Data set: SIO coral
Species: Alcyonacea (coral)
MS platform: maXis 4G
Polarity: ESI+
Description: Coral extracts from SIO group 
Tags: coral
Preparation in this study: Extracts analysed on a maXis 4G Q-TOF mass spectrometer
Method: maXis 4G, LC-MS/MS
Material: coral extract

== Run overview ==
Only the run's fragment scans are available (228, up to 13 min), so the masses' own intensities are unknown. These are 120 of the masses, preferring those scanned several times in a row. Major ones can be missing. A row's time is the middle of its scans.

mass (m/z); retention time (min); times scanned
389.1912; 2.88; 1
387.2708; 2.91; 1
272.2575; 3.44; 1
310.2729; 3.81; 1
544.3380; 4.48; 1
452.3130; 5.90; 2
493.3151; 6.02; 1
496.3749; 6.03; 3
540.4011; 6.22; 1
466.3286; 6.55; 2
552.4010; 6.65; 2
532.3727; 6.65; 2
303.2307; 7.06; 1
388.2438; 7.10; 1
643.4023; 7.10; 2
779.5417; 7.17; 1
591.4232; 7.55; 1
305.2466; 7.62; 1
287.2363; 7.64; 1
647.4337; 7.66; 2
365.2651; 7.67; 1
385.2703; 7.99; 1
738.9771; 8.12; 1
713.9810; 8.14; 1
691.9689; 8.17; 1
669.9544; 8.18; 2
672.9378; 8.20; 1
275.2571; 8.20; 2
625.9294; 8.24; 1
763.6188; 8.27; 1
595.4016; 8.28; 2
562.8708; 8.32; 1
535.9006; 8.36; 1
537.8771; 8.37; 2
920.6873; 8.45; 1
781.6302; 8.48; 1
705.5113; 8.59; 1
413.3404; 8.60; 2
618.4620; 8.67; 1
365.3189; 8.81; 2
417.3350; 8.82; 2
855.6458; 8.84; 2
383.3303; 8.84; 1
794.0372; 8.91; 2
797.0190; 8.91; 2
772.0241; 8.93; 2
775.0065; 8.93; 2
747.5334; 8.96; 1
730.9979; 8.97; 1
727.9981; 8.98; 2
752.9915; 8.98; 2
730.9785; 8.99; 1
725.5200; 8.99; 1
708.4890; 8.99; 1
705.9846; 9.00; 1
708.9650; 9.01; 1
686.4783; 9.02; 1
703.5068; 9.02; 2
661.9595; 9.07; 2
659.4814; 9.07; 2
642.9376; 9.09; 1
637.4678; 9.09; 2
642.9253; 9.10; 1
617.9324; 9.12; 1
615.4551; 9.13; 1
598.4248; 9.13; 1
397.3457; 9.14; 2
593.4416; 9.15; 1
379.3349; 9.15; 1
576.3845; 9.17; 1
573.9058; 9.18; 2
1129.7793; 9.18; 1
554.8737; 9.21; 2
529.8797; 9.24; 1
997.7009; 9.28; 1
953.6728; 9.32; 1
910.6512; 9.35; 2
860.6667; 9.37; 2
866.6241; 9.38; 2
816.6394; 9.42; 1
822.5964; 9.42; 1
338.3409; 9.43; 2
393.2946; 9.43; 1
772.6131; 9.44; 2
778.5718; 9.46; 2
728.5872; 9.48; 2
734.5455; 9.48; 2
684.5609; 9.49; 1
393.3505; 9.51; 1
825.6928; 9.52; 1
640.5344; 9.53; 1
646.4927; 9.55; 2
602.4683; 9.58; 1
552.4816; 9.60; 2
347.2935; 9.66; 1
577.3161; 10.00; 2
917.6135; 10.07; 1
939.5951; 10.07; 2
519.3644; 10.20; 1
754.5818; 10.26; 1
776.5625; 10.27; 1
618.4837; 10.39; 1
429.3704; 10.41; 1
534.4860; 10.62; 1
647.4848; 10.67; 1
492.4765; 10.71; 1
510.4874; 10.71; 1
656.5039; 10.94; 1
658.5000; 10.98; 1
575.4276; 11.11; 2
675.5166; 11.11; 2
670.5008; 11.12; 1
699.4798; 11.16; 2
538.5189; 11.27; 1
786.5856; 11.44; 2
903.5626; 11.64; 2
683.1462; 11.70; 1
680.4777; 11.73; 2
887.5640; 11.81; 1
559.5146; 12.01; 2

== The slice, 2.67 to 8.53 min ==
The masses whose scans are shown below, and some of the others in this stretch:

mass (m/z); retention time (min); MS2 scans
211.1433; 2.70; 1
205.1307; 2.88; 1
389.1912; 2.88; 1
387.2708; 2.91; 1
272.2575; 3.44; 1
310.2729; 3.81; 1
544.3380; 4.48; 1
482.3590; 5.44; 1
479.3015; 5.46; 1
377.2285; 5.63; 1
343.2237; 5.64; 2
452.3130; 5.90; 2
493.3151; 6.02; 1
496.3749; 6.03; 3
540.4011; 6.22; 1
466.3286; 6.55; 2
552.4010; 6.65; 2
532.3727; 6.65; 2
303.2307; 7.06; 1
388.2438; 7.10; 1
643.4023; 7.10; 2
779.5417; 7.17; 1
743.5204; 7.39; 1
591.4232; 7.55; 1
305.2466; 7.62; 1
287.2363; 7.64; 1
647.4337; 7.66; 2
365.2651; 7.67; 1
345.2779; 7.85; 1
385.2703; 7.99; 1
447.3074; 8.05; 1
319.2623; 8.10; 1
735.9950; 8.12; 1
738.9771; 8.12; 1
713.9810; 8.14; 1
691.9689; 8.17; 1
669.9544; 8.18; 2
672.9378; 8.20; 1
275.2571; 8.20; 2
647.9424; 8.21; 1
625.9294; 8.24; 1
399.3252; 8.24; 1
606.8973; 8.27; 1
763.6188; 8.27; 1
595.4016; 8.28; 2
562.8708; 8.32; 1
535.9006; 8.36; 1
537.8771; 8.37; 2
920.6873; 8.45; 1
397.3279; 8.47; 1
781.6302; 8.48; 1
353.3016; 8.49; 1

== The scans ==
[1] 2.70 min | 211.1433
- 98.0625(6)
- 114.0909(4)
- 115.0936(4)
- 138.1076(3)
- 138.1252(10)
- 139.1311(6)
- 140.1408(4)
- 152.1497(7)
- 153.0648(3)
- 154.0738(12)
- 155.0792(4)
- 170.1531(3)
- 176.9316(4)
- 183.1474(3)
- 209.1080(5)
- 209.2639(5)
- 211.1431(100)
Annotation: [M+H]+ of C11H18N2O2; a weak lead is Cyclo(proline-leucine), CC(C)CC1NC(=O)C2CCCN2C1=O or something close to it.

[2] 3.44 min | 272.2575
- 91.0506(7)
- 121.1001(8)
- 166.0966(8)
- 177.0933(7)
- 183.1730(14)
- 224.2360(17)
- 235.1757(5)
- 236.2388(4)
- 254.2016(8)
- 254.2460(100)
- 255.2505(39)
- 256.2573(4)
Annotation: Best ion formula, uncertain: C16H34NO2+. This spectrum alone may not be enough to confirm it.
Annotated peaks:
- m/z 254.2460 C16H32NO+
- m/z 224.2360 C15H30N+
- m/z 183.1730 C12H23O+
- m/z 121.1001 C9H13+

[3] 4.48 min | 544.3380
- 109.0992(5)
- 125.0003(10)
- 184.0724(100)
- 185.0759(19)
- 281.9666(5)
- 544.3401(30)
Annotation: A weak lead: LPC 20:4, C28H50NO7P, [M+H]+.
Annotated peaks:
- m/z 544.3401 C28H51NO7P+ precursor
- m/z 184.0724 C5H15NO4P+
- m/z 125.0003 C2H6O4P+

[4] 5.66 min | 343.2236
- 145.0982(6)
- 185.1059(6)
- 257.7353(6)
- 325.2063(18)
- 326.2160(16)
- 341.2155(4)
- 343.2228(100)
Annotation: Best ion formula, uncertain: C20H32NaO3+.

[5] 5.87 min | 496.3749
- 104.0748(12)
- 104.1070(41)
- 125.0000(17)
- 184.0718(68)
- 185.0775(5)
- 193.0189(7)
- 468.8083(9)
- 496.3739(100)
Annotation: Best ion formula, uncertain: C25H55NO6P+.
Annotated peaks:
- m/z 496.3739 C25H55NO6P+ precursor
- m/z 184.0718 C5H15NO4P+
- m/z 125.0000 C2H6O4P+
- m/z 104.1070 C5H14NO+

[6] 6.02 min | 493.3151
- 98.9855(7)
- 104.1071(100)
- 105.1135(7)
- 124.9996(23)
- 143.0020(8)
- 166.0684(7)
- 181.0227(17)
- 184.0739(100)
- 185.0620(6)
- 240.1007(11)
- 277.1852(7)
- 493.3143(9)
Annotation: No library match. Formula: undetermined. Fragments with one fitting formula: 105.1135 C3H13N4+, 104.1071 C5H14NO+.

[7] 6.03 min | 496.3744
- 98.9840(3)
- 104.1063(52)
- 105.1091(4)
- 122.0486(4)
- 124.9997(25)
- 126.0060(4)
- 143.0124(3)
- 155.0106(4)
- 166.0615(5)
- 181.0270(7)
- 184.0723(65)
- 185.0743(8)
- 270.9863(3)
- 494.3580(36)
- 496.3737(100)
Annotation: Probably LPC O-17:0, C25H54NO6P, as [M+H]+.
Annotated peaks:
- m/z 496.3737 C25H55NO6P+ precursor
- m/z 184.0723 C5H15NO4P+
- m/z 166.0615 C5H13NO3P+
- m/z 155.0106 C3H8O5P+
- m/z 124.9997 C2H6O4P+
- m/z 104.1063 C5H14NO+
- m/z 98.9840 H4O4P+

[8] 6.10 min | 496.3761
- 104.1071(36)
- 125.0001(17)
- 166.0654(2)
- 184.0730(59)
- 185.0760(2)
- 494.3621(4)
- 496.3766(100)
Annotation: Probably LPC O-17:0, C25H54NO6P, as [M+H]+.
Annotated peaks:
- m/z 496.3766 C25H55NO6P+ precursor
- m/z 184.0730 C5H15NO4P+
- m/z 125.0001 C2H6O4P+
- m/z 104.1071 C5H14NO+

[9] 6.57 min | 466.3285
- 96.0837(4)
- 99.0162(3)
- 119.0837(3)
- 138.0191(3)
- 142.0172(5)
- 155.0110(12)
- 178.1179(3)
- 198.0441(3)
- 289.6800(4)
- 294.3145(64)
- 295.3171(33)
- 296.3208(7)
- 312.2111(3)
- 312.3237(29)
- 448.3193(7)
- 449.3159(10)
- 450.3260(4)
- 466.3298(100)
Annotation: Best ion formula, uncertain: C23H49NO6P+. This spectrum alone may not be enough to confirm it.
Annotated peaks:
- m/z 466.3298 C23H49NO6P+ precursor
- m/z 448.3193 C23H47NO5P+
- m/z 312.3237 C20H42NO+
- m/z 294.3145 C20H40N+
- m/z 138.0191 C6H4NO3+

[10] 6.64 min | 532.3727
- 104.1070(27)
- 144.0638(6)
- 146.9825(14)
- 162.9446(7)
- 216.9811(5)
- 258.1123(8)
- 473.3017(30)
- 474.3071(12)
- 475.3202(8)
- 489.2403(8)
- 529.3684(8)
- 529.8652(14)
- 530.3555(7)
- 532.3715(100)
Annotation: Ion C26H56NNaO6P+, likely [M+Na]+ of C26H56NO6P; structure open.

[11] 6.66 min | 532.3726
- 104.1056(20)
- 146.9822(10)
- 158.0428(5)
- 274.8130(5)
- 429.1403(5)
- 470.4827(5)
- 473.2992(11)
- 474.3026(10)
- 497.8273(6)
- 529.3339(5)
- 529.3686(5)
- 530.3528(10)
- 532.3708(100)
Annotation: Ion C26H56NNaO6P+, likely [M+Na]+ of C26H56NO6P; structure open.

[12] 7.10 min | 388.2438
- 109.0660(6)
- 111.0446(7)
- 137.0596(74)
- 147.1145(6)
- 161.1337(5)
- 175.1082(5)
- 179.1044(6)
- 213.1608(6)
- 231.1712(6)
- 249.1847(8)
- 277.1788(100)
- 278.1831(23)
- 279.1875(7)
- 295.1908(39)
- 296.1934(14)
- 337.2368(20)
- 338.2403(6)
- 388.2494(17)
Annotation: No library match. Ranked ion formulas (unconfirmed): C18H34N3O6+ 0.19.

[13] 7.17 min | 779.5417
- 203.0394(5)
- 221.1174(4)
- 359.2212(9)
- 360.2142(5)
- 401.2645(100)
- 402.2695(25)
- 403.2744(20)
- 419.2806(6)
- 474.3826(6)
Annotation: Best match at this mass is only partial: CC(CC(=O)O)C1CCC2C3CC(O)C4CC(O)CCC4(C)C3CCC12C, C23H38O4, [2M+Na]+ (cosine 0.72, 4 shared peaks). Formula: undetermined.

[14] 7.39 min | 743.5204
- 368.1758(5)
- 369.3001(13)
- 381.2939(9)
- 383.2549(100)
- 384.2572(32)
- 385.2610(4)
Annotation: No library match. Ranked ion formulas (unconfirmed): C43H71N2O8+ 0.11.

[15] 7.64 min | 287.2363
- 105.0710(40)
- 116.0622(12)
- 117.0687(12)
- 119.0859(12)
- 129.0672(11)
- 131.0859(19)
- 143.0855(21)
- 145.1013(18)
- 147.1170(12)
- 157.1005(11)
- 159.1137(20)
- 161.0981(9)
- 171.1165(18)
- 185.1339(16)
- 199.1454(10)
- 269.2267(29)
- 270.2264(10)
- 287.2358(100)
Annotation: Composition C20H31O+; not identified further.
Annotated peaks:
- m/z 287.2358 C20H31O+ precursor
- m/z 269.2267 C20H29+
- m/z 171.1165 C13H15+
- m/z 157.1005 C12H13+
- m/z 147.1170 C11H15+
- m/z 145.1013 C11H13+
- m/z 143.0855 C11H11+
- m/z 131.0859 C10H11+
- m/z 119.0859 C9H11+
- m/z 117.0687 C9H9+
- m/z 116.0622 C9H8+•
Chance of each structure for C20H30O [M+H]+:
- 7% Dehydroabietinol, CC(C)c1ccc2c(c1)CCC1C(C)(CO)CCCC21C
- 93% not listed

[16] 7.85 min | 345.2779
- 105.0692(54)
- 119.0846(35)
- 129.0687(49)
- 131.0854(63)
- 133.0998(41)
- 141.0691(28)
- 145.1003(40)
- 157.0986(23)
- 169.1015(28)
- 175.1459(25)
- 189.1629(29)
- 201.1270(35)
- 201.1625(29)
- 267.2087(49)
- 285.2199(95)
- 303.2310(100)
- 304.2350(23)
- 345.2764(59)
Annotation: Best ion formula, uncertain: C23H37O2+.
Annotated peaks:
- m/z 345.2764 C23H37O2+ precursor
- m/z 303.2310 C20H31O2+
- m/z 285.2199 C20H29O+
- m/z 267.2087 C20H27+
- m/z 201.1625 C15H21+
- m/z 201.1270 C14H17O+
- m/z 189.1629 C14H21+
- m/z 169.1015 C13H13+
- m/z 145.1003 C11H13+
- m/z 141.0691 C11H9+
- m/z 133.0998 C10H13+
- m/z 131.0854 C10H11+
- m/z 129.0687 C10H9+
- m/z 119.0846 C9H11+
- m/z 105.0692 C8H9+

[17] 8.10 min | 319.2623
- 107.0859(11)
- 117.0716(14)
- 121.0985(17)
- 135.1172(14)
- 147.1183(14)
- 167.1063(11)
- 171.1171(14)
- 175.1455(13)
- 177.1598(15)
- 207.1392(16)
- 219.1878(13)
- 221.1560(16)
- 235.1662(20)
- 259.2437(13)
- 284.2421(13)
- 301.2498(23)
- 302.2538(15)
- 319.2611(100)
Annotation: Composition C21H35O2+; not identified further.

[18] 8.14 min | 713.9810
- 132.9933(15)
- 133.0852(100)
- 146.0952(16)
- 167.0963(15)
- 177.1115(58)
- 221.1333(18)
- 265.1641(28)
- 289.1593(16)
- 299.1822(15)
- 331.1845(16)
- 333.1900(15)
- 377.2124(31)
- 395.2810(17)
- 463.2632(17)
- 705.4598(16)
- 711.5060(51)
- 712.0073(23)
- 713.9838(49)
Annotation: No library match. Formula: undetermined. Fragments with one fitting formula: 146.0952 C10H12N+.

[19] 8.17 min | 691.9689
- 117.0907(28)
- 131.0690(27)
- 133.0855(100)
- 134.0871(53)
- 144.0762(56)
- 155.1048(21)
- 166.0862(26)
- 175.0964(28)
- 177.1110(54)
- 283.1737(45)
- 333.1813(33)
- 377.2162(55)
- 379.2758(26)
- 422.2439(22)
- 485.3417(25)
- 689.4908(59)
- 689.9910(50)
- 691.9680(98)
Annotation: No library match. Formula: undetermined. Fragments with one fitting formula: 144.0762 C5H10N3O2+, 133.0855 C6H13O3+, 117.0907 C6H13O2+.

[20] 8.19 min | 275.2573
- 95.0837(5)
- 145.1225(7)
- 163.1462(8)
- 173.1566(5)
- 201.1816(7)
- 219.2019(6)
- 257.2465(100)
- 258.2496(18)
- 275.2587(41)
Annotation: Best ion formula, uncertain: C16H35O3+. Another ion of the same compound would help confirm this.
Annotated peaks:
- m/z 275.2587 C16H35O3+ precursor
- m/z 257.2465 C16H33O2+
- m/z 145.1225 C8H17O2+

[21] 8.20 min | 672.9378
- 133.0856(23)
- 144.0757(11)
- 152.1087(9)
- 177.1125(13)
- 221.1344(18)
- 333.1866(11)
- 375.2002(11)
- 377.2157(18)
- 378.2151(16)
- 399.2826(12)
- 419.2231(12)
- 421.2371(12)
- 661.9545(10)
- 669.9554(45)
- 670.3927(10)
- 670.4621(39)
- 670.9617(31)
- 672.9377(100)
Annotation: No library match. Formula: undetermined. Fragments with one fitting formula: 144.0757 C5H10N3O2+, 133.0856 C6H13O3+.

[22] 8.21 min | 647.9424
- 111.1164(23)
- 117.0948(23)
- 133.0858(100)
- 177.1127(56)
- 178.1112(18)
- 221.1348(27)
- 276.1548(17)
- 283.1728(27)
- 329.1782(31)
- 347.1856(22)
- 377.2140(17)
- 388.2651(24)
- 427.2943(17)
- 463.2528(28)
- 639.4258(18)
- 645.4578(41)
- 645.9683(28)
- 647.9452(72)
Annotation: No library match. Formula: undetermined. Fragments with one fitting formula: 133.0858 C6H13O3+, 111.1164 C8H15+.

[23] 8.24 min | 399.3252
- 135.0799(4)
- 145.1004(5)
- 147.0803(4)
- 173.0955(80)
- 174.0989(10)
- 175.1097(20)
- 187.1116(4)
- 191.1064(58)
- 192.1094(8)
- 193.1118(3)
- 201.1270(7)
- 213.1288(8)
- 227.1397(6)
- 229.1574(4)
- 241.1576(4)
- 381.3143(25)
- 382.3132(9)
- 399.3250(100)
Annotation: Ion C27H43O2+, likely [M+H]+ of C27H42O2; structure open.
Annotated peaks:
- m/z 399.3250 C27H43O2+ precursor
- m/z 381.3143 C27H41O+
- m/z 241.1576 C17H21O+
- m/z 229.1574 C16H21O+
- m/z 201.1270 C14H17O+
- m/z 191.1064 C12H15O2+
- m/z 187.1116 C13H15O+
- m/z 173.0955 C12H13O+
- m/z 147.0803 C10H11O+
- m/z 145.1004 C11H13+
- m/z 135.0799 C9H11O+
Chance of each structure for C27H42O2 [M+H]+:
- 44% CC(C)CCCC(C)C1CCC2C3=C(CCC21C)C1(C)CCC(O)CC1=CC3=O
- 6% CC1=C(C=CC2=CCCC3(C)C2CCC3C(C)CCCC(C)C)CC(O)CC1=O
- 50% not listed

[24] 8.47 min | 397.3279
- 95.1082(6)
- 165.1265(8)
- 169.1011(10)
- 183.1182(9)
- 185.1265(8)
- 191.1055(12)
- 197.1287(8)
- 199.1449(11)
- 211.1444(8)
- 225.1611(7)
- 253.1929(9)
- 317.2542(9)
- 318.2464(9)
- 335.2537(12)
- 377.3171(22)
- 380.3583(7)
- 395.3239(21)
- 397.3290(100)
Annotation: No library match. Formula: undetermined. Fragments with one fitting formula: 169.1011 C13H13+.

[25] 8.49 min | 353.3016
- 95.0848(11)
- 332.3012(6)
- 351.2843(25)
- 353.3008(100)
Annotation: Best ion formula, uncertain: C20H42NaO3+.

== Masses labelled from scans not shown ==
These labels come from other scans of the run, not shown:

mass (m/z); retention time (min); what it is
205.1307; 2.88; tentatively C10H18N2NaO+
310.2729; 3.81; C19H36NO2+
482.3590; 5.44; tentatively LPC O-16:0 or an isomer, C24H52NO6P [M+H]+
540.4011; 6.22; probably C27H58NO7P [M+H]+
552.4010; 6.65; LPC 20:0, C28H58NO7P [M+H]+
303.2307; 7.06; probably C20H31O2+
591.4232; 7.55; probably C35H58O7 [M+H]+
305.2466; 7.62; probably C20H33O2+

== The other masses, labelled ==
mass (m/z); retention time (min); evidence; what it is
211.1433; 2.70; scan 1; tentatively Cyclo(proline-leucine) or an isomer, C11H18N2O2 [M+H]+
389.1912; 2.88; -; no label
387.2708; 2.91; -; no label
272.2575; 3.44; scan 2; tentatively C16H34NO2+
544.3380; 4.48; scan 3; tentatively LPC 20:4, C28H50NO7P [M+H]+
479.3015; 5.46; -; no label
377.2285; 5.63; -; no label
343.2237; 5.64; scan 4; tentatively C20H32NaO3+
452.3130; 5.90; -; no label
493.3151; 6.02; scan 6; no label
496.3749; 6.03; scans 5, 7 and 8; likely LPC O-17:0, C25H54NO6P [M+H]+
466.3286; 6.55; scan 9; tentatively C23H49NO6P+
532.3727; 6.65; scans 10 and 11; probably C26H56NO6P [M+Na]+
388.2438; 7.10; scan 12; no label
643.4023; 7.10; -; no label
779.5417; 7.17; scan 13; no label
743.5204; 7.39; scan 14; no label
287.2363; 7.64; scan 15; C20H31O+
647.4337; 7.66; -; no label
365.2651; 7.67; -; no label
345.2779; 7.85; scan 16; tentatively C23H37O2+
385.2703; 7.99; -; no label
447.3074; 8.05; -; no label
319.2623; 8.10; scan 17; probably C21H35O2+
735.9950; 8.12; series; probably an ethoxylated polymer, in a series 44.026 Da apart in neutral mass
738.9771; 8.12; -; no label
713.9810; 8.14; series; probably an ethoxylated polymer, in a series 44.026 Da apart in neutral mass
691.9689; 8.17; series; probably an ethoxylated polymer, in a series 44.026 Da apart in neutral mass
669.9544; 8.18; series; probably an ethoxylated polymer, in a series 44.026 Da apart in neutral mass
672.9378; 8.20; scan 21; no label
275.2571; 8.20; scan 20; tentatively C16H35O3+
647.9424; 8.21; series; probably an ethoxylated polymer, in a series 44.026 Da apart in neutral mass
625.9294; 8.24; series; probably an ethoxylated polymer, in a series 44.026 Da apart in neutral mass
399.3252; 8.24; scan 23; probably C27H42O2 [M+H]+
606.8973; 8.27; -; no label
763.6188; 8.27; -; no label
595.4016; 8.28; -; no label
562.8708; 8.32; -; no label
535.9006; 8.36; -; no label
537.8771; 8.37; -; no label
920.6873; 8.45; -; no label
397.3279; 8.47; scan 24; no label
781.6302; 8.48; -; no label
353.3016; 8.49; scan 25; tentatively C20H42NaO3+